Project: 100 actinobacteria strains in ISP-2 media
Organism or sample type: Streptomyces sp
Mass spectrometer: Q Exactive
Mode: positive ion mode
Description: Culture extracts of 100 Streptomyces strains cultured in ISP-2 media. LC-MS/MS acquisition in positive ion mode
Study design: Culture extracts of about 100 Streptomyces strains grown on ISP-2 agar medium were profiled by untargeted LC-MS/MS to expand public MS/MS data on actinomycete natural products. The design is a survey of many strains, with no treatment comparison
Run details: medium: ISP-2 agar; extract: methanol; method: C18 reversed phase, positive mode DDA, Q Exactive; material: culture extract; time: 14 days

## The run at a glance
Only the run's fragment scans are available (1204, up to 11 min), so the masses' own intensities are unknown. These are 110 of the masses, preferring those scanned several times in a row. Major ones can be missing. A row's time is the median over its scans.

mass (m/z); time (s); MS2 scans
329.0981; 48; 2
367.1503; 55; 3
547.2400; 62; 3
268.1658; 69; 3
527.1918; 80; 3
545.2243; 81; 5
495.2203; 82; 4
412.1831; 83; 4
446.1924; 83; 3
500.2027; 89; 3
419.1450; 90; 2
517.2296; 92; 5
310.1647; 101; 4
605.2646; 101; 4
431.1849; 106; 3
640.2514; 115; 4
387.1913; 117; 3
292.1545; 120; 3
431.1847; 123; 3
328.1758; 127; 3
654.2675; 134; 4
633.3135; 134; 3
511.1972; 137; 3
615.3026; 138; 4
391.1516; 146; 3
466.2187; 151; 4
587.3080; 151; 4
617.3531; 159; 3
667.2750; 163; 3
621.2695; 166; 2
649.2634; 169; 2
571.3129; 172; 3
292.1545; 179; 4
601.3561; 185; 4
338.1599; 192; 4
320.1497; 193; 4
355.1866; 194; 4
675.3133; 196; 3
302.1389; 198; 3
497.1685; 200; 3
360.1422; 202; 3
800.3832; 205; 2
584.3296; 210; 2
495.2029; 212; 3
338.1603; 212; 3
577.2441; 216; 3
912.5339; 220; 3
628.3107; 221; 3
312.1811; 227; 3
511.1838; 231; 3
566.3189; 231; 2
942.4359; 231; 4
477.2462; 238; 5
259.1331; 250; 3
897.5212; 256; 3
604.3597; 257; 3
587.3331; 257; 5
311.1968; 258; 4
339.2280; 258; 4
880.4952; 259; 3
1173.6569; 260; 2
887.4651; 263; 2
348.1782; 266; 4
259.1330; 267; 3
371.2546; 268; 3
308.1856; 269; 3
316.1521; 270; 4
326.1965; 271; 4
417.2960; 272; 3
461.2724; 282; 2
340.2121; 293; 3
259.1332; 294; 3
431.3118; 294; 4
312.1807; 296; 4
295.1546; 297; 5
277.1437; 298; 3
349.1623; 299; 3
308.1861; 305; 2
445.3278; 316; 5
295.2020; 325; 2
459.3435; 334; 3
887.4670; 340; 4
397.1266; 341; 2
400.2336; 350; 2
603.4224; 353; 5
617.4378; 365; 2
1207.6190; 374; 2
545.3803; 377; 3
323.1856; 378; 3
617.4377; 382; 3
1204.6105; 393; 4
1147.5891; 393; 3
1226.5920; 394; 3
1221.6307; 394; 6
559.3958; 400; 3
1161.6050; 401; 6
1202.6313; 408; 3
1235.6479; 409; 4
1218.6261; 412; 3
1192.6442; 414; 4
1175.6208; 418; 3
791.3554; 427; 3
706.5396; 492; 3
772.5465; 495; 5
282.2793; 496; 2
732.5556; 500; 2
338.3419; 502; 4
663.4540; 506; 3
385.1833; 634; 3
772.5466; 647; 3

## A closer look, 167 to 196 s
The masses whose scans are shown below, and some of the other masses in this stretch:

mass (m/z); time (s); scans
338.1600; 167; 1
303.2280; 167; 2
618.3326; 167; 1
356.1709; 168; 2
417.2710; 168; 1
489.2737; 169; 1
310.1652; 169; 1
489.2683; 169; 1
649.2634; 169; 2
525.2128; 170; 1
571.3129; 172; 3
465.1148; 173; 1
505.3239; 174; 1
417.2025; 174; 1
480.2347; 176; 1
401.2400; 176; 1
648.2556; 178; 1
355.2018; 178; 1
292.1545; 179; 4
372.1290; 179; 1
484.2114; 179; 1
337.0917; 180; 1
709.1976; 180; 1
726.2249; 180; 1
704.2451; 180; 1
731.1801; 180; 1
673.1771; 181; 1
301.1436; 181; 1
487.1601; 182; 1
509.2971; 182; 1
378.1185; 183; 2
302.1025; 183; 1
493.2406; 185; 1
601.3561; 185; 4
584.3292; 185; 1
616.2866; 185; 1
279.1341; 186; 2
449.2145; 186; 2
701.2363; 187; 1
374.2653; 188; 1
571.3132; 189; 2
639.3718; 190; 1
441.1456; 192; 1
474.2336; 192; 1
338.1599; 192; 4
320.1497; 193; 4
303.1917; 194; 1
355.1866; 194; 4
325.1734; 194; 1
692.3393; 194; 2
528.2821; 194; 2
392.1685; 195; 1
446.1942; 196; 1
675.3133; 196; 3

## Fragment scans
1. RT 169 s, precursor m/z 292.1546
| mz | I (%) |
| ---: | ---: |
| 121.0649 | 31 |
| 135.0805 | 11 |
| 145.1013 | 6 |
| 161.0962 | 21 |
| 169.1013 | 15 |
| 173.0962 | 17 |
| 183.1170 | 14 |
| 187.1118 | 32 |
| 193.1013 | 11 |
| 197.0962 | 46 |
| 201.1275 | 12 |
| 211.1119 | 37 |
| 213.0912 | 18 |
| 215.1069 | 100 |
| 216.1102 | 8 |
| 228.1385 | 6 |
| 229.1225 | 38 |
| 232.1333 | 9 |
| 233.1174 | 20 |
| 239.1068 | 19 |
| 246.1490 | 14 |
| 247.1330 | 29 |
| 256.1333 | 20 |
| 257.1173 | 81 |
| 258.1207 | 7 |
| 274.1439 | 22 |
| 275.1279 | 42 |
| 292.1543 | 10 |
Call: Composition C16H22NO4+; not identified further.
Assigned peaks:
- 121.0649 C8H9O+
- 135.0805 C9H11O+
- 145.1013 C11H13+
- 161.0962 C11H13O+
- 169.1013 C13H13+
- 173.0962 C12H13O+
- 183.1170 C14H15+
- 187.1118 C13H15O+
- 193.1013 C15H13+
- 197.0962 C14H13O+
- 201.1275 C14H17O+ (C2H5NO3 lost)
- 211.1119 C15H15O+
- 213.0912 C14H13O2+
- 215.1069 C14H15O2+ (C2H7NO2 lost)
- 228.1385 C15H18NO+ (CH2O2 + H2O lost)
- 229.1225 C15H17O2+ (CH5NO2 lost)
- 232.1333 C14H18NO2+ (C2H4O2 lost)
- 233.1174 C14H17O3+ (C2H5NO lost)
- 239.1068 C16H15O2+ (2 H2O + NH3 lost)
- 246.1490 C15H20NO2+ (CH2O2 lost)
- 247.1330 C15H19O3+ (CH3NO lost)
- 256.1333 C16H18NO2+ (2 H2O lost)
- 257.1173 C16H17O3+ (H2O + NH3 lost)
- 274.1439 C16H20NO3+ (H2O lost)
- 275.1279 C16H19O4+ (NH3 lost)
- 292.1543 C16H22NO4+ (precursor)

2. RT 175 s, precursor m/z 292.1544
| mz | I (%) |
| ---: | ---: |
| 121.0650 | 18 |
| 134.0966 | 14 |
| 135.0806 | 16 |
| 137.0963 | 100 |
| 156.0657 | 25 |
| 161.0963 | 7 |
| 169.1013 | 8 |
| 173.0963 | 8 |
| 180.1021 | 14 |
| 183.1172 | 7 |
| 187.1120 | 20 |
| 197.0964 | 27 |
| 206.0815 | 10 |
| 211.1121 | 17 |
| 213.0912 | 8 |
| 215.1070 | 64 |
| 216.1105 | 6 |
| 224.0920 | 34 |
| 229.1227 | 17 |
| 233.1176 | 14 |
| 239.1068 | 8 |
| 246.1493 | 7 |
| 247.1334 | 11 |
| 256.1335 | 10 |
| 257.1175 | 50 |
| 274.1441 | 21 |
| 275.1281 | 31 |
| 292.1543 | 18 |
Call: Composition C16H22NO4+; not identified further.
Assigned peaks:
- 121.0650 C8H9O+
- 134.0966 C9H12N+
- 135.0806 C9H11O+
- 137.0963 C9H13O+
- 156.0657 C7H10NO3+
- 161.0963 C11H13O+
- 169.1013 C13H13+
- 173.0963 C12H13O+
- 180.1021 C10H14NO2+
- 183.1172 C14H15+
- 187.1120 C13H15O+
- 197.0964 C14H13O+
- 206.0815 C11H12NO3+ (C5H10O lost)
- 211.1121 C15H15O+
- 213.0912 C14H13O2+
- 215.1070 C14H15O2+ (C2H7NO2 lost)
- 224.0920 C11H14NO4+ (C5H8 lost)
- 229.1227 C15H17O2+ (CH5NO2 lost)
- 233.1176 C14H17O3+ (C2H5NO lost)
- 239.1068 C16H15O2+ (2 H2O + NH3 lost)
- 246.1493 C15H20NO2+ (CH2O2 lost)
- 247.1334 C15H19O3+ (CH3NO lost)
- 256.1335 C16H18NO2+ (2 H2O lost)
- 257.1175 C16H17O3+ (H2O + NH3 lost)
- 274.1441 C16H20NO3+ (H2O lost)
- 275.1281 C16H19O4+ (NH3 lost)
- 292.1543 C16H22NO4+ (precursor)

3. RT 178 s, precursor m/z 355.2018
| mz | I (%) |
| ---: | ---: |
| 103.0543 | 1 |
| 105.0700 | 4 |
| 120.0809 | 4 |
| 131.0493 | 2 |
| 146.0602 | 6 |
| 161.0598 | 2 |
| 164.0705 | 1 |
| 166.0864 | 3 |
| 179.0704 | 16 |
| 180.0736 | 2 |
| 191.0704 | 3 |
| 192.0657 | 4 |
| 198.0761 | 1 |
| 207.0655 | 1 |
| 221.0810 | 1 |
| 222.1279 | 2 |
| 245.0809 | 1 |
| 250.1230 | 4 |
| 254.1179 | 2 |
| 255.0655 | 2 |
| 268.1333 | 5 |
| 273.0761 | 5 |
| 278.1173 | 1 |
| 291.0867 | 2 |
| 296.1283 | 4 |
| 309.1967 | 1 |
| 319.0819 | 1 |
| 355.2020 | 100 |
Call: Ion formula probably C21H27N2O3+.
Assigned peaks:
- 103.0543 C8H7+
- 105.0700 C8H9+
- 120.0809 C8H10N+
- 131.0493 C9H7O+
- 146.0602 C9H8NO+
- 161.0598 C10H9O2+
- 164.0705 C9H10NO2+
- 166.0864 C9H12NO2+
- 179.0704 C10H11O3+
- 191.0704 C11H11O3+
- 192.0657 C10H10NO3+
- 222.1279 C16H16N+
- 250.1230 C17H16NO+
- 254.1179 C16H16NO2+
- 268.1333 C17H18NO2+ (C4H9NO lost)
- 278.1173 C18H16NO2+
- 296.1283 C18H18NO3+ (C3H9N lost)
- 309.1967 C20H25N2O+ (CH2O2 lost)
- 355.2020 C21H27N2O3+ (precursor)

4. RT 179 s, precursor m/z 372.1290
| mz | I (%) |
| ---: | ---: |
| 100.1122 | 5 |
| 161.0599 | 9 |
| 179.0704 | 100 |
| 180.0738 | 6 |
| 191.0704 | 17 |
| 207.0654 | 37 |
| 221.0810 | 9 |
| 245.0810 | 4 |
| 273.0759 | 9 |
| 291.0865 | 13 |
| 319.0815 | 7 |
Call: Ion C16H22NO9+, likely [M+NH4]+ of C16H18O9; structure open.
Assigned peaks:
- 161.0599 C10H9O2+
- 179.0704 C10H11O3+
- 191.0704 C11H11O3+
- 207.0654 C11H11O4+
- 221.0810 C12H13O4+
- 245.0810 C14H13O4+
- 273.0759 C15H13O5+
- 291.0865 C15H15O6+
- 319.0815 C16H15O7+ (2 H2O + NH3 lost)

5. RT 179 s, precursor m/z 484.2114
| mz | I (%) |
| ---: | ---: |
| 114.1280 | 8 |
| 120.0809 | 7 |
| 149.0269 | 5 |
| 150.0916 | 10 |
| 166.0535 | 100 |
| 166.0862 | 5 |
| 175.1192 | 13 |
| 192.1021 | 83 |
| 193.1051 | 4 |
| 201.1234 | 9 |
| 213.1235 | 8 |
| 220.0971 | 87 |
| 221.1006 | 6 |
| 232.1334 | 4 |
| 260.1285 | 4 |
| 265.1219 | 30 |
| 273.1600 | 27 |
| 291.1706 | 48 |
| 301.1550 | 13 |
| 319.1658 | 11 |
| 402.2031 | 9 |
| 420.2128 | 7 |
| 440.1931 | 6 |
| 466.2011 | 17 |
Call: Ion formula probably C22H34N3O7S+. Likely class: Carboxylic acids and derivatives.
Assigned peaks:
- 114.1280 C7H16N+
- 120.0809 C8H10N+
- 149.0269 C5H9O3S+
- 150.0916 C9H12NO+
- 166.0535 C5H12NO3S+
- 166.0862 C9H12NO2+
- 192.1021 C11H14NO2+
- 201.1234 C9H17N2O3+
- 213.1235 C10H17N2O3+
- 220.0971 C12H14NO3+
- 232.1334 C14H18NO2+
- 260.1285 C15H18NO3+
- 273.1600 C16H21N2O2+
- 291.1706 C16H23N2O3+
- 301.1550 C17H21N2O3+
- 319.1658 C17H23N2O4+
- 402.2031 C21H28N3O5+
- 420.2128 C21H30N3O6+ (CH4OS lost)
- 466.2011 C22H32N3O6S+ (H2O lost)

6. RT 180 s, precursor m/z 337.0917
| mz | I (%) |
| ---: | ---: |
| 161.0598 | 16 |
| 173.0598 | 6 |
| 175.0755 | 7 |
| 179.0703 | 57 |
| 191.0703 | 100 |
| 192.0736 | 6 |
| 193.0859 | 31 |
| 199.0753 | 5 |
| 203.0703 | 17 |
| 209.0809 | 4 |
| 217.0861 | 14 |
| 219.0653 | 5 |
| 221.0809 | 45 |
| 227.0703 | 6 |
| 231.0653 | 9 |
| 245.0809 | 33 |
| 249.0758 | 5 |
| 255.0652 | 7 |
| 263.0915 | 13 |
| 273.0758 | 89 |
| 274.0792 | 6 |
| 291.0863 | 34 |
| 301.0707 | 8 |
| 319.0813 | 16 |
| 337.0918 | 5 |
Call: Elutes with scan 4, and together they fit one molecule, C16H18O9, as [M+NH4]+ there and [M+H-H2O]+ here. That would make the ion C16H17O8+.
Assigned peaks:
- 161.0598 C10H9O2+
- 173.0598 C11H9O2+
- 175.0755 C11H11O2+
- 179.0703 C10H11O3+
- 191.0703 C11H11O3+
- 193.0859 C11H13O3+
- 199.0753 C13H11O2+
- 203.0703 C12H11O3+
- 209.0809 C11H13O4+
- 217.0861 C13H13O3+
- 219.0653 C12H11O4+
- 221.0809 C12H13O4+
- 227.0703 C14H11O3+
- 231.0653 C13H11O4+
- 245.0809 C14H13O4+ (C2H4O4 lost)
- 249.0758 C13H13O5+ (C3H4O3 lost)
- 255.0652 C15H11O4+
- 263.0915 C14H15O5+ (C2H2O3 lost)
- 273.0758 C15H13O5+ (CH2O2 + H2O lost)
- 291.0863 C15H15O6+ (CH2O2 lost)
- 301.0707 C16H13O6+ (2 H2O lost)
- 319.0813 C16H15O7+ (H2O lost)
- 337.0918 C16H17O8+ (precursor)

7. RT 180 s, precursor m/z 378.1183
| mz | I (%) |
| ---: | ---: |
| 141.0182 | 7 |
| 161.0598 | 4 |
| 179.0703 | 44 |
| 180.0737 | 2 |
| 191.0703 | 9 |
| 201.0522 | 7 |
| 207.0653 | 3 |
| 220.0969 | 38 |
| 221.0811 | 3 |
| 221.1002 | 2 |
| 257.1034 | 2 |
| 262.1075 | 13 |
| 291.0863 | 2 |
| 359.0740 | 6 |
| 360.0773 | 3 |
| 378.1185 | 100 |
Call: Composition C18H20NO8+; not identified further. This ion alone may not settle the call.
Assigned peaks:
- 141.0182 C6H5O4+
- 161.0598 C10H9O2+
- 179.0703 C10H11O3+
- 191.0703 C11H11O3+
- 207.0653 C11H11O4+
- 220.0969 C12H14NO3+
- 221.0811 C12H13O4+
- 257.1034 C12H17O6+
- 262.1075 C14H16NO4+
- 291.0863 C15H15O6+ (C3H5NO2 lost)
- 378.1185 C18H20NO8+ (precursor)

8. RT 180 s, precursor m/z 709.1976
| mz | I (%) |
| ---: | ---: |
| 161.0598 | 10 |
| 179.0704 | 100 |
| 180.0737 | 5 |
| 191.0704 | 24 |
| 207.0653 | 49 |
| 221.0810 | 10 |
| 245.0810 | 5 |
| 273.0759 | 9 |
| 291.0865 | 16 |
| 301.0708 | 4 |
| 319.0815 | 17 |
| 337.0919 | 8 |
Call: Appears at about the same time as scan 4, and together they fit one molecule, C16H18O9, as [M+NH4]+ there and [2M+H]+ here. That would make the ion C32H37O18+.
Assigned peaks:
- 161.0598 C10H9O2+
- 179.0704 C10H11O3+
- 191.0704 C11H11O3+
- 207.0653 C11H11O4+
- 221.0810 C12H13O4+
- 245.0810 C14H13O4+
- 273.0759 C15H13O5+
- 291.0865 C15H15O6+
- 301.0708 C16H13O6+
- 319.0815 C16H15O7+
- 337.0919 C16H17O8+

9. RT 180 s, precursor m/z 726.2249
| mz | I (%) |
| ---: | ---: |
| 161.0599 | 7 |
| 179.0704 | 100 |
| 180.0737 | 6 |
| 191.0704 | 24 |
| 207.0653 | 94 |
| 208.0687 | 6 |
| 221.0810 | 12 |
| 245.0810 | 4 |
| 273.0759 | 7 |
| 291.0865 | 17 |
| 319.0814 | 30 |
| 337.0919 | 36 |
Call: Comes out with scan 4, and the two masses fit one molecule, C16H18O9, as [M+NH4]+ there and [2M+NH4]+ here. That would make the ion C32H40NO18+.
Assigned peaks:
- 161.0599 C10H9O2+
- 179.0704 C10H11O3+
- 191.0704 C11H11O3+
- 207.0653 C11H11O4+
- 221.0810 C12H13O4+
- 245.0810 C14H13O4+
- 273.0759 C15H13O5+
- 291.0865 C15H15O6+
- 319.0814 C16H15O7+
- 337.0919 C16H17O8+

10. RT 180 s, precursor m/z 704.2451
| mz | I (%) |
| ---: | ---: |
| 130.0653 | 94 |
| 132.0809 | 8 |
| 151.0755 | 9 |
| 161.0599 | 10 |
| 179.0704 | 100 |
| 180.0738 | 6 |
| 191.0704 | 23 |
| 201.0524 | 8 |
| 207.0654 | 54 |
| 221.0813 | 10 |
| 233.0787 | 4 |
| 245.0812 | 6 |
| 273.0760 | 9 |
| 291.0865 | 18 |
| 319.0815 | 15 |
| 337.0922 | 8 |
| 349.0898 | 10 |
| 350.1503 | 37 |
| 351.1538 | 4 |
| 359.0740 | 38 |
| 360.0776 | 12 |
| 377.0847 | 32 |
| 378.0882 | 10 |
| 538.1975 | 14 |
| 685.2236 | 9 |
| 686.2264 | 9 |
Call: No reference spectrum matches. Formula: undetermined. Fragments with one fitting formula: 132.0809 C9H10N+, 130.0653 C9H8N+. Commonly read as 130.0653 (indole methylene), though other structures fit.

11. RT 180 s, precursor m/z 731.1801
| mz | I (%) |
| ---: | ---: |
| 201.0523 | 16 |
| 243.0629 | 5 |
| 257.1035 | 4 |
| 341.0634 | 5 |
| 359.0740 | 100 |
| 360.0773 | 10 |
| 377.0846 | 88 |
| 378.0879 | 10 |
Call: Elutes with scan 4, and the two masses fit one molecule, C16H18O9, as [M+NH4]+ there and [2M+Na]+ here. So this ion is probably C32H36NaO18+.
Assigned peaks:
- 201.0523 C10H10NaO3+
- 243.0629 C12H12NaO4+
- 257.1035 C12H17O6+
- 341.0634 C16H14NaO7+
- 359.0740 C16H16NaO8+
- 377.0846 C16H18NaO9+

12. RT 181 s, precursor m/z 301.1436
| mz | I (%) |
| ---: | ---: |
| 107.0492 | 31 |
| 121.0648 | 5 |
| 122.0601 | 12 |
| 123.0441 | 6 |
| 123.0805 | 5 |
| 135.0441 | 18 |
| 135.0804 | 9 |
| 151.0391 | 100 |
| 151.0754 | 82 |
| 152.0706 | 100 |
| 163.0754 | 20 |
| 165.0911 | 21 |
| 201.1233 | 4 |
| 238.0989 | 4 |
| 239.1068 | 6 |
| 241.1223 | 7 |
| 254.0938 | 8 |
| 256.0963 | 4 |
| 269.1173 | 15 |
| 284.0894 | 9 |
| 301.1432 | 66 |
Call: Ion formula probably C18H21O4+.
Assigned peaks:
- 107.0492 C7H7O+
- 121.0648 C8H9O+
- 123.0441 C7H7O2+
- 123.0805 C8H11O+
- 135.0441 C8H7O2+
- 135.0804 C9H11O+
- 151.0391 C8H7O3+
- 151.0754 C9H11O2+
- 163.0754 C10H11O2+
- 165.0911 C10H13O2+
- 239.1068 C16H15O2+ (C2H6O2 lost)
- 241.1223 C16H17O2+ (C2H4O2 lost)
- 269.1173 C17H17O3+ (CH4O lost)
- 301.1432 C18H21O4+ (precursor)

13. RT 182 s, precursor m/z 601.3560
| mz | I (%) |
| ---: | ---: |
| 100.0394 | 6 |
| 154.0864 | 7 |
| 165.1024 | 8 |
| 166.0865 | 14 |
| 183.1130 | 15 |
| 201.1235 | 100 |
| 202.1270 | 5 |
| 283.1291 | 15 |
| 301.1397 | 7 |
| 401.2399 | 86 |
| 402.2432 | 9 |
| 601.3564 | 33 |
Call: Putatively deferrioxamine E (C27H48N6O9, [M+H]+): O=C1CCC(=O)N(O)CCCCCNC(=O)CCC(=O)N(O)CCCCCNC(=O)CCC(=O)N(O)CCCCCN1. Class: Macrolactams.
Assigned peaks:
- 100.0394 C4H6NO2+
- 154.0864 C8H12NO2+
- 165.1024 C9H13N2O+
- 166.0865 C9H12NO2+
- 183.1130 C9H15N2O2+
- 201.1235 C9H17N2O3+
- 401.2399 C18H33N4O6+
- 601.3564 C27H49N6O9+ (precursor)

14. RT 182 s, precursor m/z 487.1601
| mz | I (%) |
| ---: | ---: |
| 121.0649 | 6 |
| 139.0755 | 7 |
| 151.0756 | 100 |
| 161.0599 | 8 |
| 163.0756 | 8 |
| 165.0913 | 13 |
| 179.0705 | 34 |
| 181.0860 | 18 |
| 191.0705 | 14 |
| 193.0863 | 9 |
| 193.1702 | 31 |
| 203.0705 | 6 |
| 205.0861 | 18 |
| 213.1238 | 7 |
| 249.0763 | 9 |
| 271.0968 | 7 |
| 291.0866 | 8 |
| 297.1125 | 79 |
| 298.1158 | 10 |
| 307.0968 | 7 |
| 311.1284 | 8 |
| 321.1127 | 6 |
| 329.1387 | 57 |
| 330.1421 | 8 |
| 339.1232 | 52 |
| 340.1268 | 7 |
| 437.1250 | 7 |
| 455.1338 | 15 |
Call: Ion formula probably C25H27O10+.
Assigned peaks:
- 121.0649 C8H9O+
- 139.0755 C8H11O2+
- 151.0756 C9H11O2+
- 161.0599 C10H9O2+
- 163.0756 C10H11O2+
- 165.0913 C10H13O2+
- 179.0705 C10H11O3+
- 181.0860 C10H13O3+
- 191.0705 C11H11O3+
- 193.0863 C11H13O3+
- 203.0705 C12H11O3+
- 205.0861 C12H13O3+
- 249.0763 C13H13O5+
- 271.0968 C16H15O4+
- 291.0866 C15H15O6+
- 297.1125 C18H17O4+
- 307.0968 C19H15O4+
- 311.1284 C19H19O4+
- 321.1127 C20H17O4+
- 329.1387 C19H21O5+
- 339.1232 C20H19O5+
- 437.1250 C24H21O8+
- 455.1338 C24H23O9+ (CH4O lost)

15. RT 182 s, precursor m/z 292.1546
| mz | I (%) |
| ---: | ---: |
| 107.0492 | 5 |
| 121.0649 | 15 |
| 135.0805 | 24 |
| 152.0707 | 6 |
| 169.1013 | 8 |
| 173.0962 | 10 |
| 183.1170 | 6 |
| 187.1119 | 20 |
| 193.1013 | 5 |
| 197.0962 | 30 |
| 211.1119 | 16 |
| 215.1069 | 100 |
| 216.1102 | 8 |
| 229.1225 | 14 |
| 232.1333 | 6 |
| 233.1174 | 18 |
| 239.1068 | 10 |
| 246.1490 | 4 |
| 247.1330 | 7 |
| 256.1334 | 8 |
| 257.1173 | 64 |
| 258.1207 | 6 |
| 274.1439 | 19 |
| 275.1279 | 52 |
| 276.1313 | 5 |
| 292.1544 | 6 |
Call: Composition C16H22NO4+; not identified further.
Assigned peaks:
- 107.0492 C7H7O+
- 121.0649 C8H9O+
- 135.0805 C9H11O+
- 152.0707 C8H10NO2+
- 169.1013 C13H13+
- 173.0962 C12H13O+
- 183.1170 C14H15+
- 187.1119 C13H15O+
- 193.1013 C15H13+
- 197.0962 C14H13O+
- 211.1119 C15H15O+
- 215.1069 C14H15O2+ (C2H7NO2 lost)
- 229.1225 C15H17O2+ (CH5NO2 lost)
- 232.1333 C14H18NO2+ (C2H4O2 lost)
- 233.1174 C14H17O3+ (C2H5NO lost)
- 239.1068 C16H15O2+ (2 H2O + NH3 lost)
- 246.1490 C15H20NO2+ (CH2O2 lost)
- 247.1330 C15H19O3+ (CH3NO lost)
- 256.1334 C16H18NO2+ (2 H2O lost)
- 257.1173 C16H17O3+ (H2O + NH3 lost)
- 274.1439 C16H20NO3+ (H2O lost)
- 275.1279 C16H19O4+ (NH3 lost)
- 292.1544 C16H22NO4+ (precursor)

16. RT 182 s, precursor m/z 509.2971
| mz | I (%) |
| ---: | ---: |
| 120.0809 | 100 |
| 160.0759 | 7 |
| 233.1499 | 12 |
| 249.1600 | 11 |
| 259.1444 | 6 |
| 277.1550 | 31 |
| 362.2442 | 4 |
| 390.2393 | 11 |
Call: Ion formula probably C25H41N4O7+. This ion alone may not settle the call.
Assigned peaks:
- 120.0809 C8H10N+
- 160.0759 C10H10NO+
- 233.1499 C10H21N2O4+
- 249.1600 C14H21N2O2+
- 259.1444 C15H19N2O2+
- 277.1550 C15H21N2O3+
- 362.2442 C20H32N3O3+
- 390.2393 C21H32N3O4+

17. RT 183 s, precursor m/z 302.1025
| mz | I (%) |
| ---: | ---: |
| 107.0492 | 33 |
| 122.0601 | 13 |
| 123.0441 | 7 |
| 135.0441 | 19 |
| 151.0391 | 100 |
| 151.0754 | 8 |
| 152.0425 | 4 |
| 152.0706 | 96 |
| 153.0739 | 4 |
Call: Ion C16H16NO5+, likely [M+H]+ of C16H15NO5; structure open. Likely class: Carboxylic acids and derivatives.
Assigned peaks:
- 107.0492 C7H7O+
- 122.0601 C7H8NO+
- 123.0441 C7H7O2+
- 135.0441 C8H7O2+
- 151.0391 C8H7O3+
- 151.0754 C9H11O2+
- 152.0706 C8H10NO2+
Structure candidates for C16H15NO5 [M+H]+, most likely first:
- O=C(Cc1ccc(O)cc1)NC(C(=O)O)c1ccc(O)cc1 (in silico), p=0.19
- not listed, p=0.81

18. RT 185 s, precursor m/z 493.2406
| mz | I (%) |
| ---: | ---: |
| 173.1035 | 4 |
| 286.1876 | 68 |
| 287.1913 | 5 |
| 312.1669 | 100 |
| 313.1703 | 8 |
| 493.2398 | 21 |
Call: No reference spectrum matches. Formula: undetermined.

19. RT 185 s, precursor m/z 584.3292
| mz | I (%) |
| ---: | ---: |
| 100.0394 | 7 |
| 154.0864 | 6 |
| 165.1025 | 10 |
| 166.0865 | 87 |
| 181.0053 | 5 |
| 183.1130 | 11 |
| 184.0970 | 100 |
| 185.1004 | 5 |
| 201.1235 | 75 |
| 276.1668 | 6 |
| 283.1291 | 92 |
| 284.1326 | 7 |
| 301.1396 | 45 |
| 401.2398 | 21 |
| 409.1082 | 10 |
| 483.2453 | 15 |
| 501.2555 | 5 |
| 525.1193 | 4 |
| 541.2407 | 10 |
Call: Ion C27H46N5O9+, likely [M+H]+ of C27H45N5O9; structure open.
Assigned peaks:
- 100.0394 C4H6NO2+
- 154.0864 C8H12NO2+
- 165.1025 C9H13N2O+
- 166.0865 C9H12NO2+
- 183.1130 C9H15N2O2+
- 184.0970 C9H14NO3+
- 201.1235 C9H17N2O3+
- 276.1668 C10H22N5O4+
- 283.1291 C13H19N2O5+
- 301.1396 C13H21N2O6+
- 401.2398 C18H33N4O6+
- 483.2453 C22H35N4O8+
- 501.2555 C22H37N4O9+ (C5H9N lost)

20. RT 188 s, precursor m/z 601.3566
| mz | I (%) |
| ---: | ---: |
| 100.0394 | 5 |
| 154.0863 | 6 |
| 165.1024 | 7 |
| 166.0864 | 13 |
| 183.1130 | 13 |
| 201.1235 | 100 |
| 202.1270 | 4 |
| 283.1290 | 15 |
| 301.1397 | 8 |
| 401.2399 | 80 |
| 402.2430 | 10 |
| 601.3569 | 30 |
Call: Level 2: deferrioxamine E | C27H48N6O9 | [M+H]+ | O=C1CCC(=O)N(O)CCCCCNC(=O)CCC(=O)N(O)CCCCCNC(=O)CCC(=O)N(O)CCCCCN1 Isomers are not excluded. Belongs to Phenylpropanoids and polyketides > Macrolactams.
Assigned peaks:
- 100.0394 C4H6NO2+
- 154.0863 C8H12NO2+
- 165.1024 C9H13N2O+
- 166.0864 C9H12NO2+
- 183.1130 C9H15N2O2+
- 201.1235 C9H17N2O3+
- 401.2399 C18H33N4O6+
- 601.3569 C27H49N6O9+ (precursor)

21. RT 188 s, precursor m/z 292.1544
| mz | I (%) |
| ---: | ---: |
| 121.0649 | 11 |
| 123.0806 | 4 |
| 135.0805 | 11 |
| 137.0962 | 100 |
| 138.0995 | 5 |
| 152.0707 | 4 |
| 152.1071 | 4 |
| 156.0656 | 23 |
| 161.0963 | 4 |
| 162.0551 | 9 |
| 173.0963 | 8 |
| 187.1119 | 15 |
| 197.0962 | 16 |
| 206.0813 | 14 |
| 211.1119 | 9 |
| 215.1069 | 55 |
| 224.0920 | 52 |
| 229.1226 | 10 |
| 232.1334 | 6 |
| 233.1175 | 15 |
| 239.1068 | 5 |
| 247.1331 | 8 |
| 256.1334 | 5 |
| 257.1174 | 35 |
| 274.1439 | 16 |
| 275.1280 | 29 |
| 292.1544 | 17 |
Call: Composition C16H22NO4+; not identified further.
Assigned peaks:
- 121.0649 C8H9O+
- 123.0806 C8H11O+
- 135.0805 C9H11O+
- 137.0962 C9H13O+
- 152.0707 C8H10NO2+
- 152.1071 C9H14NO+
- 156.0656 C7H10NO3+
- 161.0963 C11H13O+
- 162.0551 C9H8NO2+
- 173.0963 C12H13O+
- 187.1119 C13H15O+
- 197.0962 C14H13O+
- 206.0813 C11H12NO3+ (C5H10O lost)
- 211.1119 C15H15O+
- 215.1069 C14H15O2+ (C2H7NO2 lost)
- 224.0920 C11H14NO4+ (C5H8 lost)
- 229.1226 C15H17O2+ (CH5NO2 lost)
- 232.1334 C14H18NO2+ (C2H4O2 lost)
- 233.1175 C14H17O3+ (C2H5NO lost)
- 239.1068 C16H15O2+ (2 H2O + NH3 lost)
- 247.1331 C15H19O3+ (CH3NO lost)
- 256.1334 C16H18NO2+ (2 H2O lost)
- 257.1174 C16H17O3+ (H2O + NH3 lost)
- 274.1439 C16H20NO3+ (H2O lost)
- 275.1280 C16H19O4+ (NH3 lost)
- 292.1544 C16H22NO4+ (precursor)

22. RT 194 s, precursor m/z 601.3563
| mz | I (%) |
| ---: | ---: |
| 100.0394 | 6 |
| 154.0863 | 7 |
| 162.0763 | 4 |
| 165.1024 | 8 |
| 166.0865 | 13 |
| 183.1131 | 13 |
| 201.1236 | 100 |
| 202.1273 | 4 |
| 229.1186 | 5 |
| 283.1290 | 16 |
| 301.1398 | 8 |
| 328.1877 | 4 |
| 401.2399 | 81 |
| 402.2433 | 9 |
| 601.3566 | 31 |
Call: [M+H]+ of deferrioxamine E (C27H48N6O9); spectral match. O=C1CCC(=O)N(O)CCCCCNC(=O)CCC(=O)N(O)CCCCCNC(=O)CCC(=O)N(O)CCCCCN1. (Phenylpropanoids and polyketides / Macrolactams).
Assigned peaks:
- 100.0394 C4H6NO2+
- 154.0863 C8H12NO2+
- 165.1024 C9H13N2O+
- 166.0865 C9H12NO2+
- 183.1131 C9H15N2O2+
- 201.1236 C9H17N2O3+
- 401.2399 C18H33N4O6+
- 601.3566 C27H49N6O9+ (precursor)

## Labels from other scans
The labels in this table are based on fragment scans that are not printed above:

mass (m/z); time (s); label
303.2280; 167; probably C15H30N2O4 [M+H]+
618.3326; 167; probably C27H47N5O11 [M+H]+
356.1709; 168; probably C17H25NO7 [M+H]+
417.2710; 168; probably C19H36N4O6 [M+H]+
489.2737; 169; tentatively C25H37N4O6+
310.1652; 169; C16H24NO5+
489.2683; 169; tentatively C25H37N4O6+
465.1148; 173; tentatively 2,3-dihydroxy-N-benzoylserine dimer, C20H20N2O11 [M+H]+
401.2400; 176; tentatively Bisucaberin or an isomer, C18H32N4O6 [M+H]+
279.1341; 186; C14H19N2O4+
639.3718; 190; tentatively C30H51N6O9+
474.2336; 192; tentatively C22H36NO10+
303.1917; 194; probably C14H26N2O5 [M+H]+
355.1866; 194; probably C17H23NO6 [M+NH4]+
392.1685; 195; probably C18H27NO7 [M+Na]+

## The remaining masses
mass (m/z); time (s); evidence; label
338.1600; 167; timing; probably [M+H-H2O]+ of the molecule that gives 356.1709 (C17H25NO7)
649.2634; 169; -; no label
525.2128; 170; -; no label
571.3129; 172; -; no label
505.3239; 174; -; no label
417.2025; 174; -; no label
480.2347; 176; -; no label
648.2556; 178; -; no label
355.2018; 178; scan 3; tentatively C21H27N2O3+
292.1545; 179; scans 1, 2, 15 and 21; C16H22NO4+
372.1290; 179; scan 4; probably C16H18O9 [M+NH4]+
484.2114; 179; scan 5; tentatively C22H34N3O7S+
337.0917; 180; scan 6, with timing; probably [M+H-H2O]+ of the molecule that gives 372.1290 (C16H18O9)
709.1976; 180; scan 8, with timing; probably [2M+H]+ of the molecule that gives 372.1290 (C16H18O9)
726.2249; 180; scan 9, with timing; probably [2M+NH4]+ of the molecule that gives 372.1290 (C16H18O9)
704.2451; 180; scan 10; no label
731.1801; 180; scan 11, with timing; probably [2M+Na]+ of the molecule that gives 372.1290 (C16H18O9)
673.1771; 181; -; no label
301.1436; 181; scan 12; tentatively C18H21O4+
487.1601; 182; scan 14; tentatively C25H27O10+
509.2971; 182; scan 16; tentatively C25H41N4O7+
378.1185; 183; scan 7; probably C18H20NO8+
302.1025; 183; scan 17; probably C16H15NO5 [M+H]+
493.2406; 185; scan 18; no label
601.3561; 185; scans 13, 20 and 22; putatively deferrioxamine E, C27H48N6O9 [M+H]+
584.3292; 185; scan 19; probably C27H45N5O9 [M+H]+
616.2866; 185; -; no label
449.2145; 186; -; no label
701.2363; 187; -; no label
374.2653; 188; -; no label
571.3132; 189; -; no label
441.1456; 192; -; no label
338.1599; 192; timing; probably [M+H]+ of the molecule that gives 355.1866 (C17H23NO6)
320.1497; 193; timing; probably [M+H-H2O]+ of the molecule that gives 355.1866 (C17H23NO6)
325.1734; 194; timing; probably [M+Na]+ of the molecule that gives 303.1917 (C14H26N2O5)
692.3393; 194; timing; probably [2M+NH4]+ of the molecule that gives 355.1866 (C17H23NO6)
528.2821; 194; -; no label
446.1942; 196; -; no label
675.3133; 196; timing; probably [2M+H]+ of the molecule that gives 355.1866 (C17H23NO6)

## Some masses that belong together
- At 168 s, 2 masses probably come from one molecule, C17H25NO7: 356.1709 [M+H]+ and 338.1600 [M+H-H2O]+.
- At 179 s, 5 masses probably come from one molecule, C16H18O9: 372.1290 [M+NH4]+, 337.0917 [M+H-H2O]+, 709.1976 [2M+H]+, 731.1801 [2M+Na]+ and 726.2249 [2M+NH4]+.
- At 194 s, 2 masses probably come from one molecule, C14H26N2O5: 303.1917 [M+H]+ and 325.1734 [M+Na]+.
- At 194 s, 5 masses probably come from one molecule, C17H23NO6: 355.1866 [M+NH4]+, 338.1599 [M+H]+, 320.1497 [M+H-H2O]+, 675.3133 [2M+H]+ and 692.3393 [2M+NH4]+.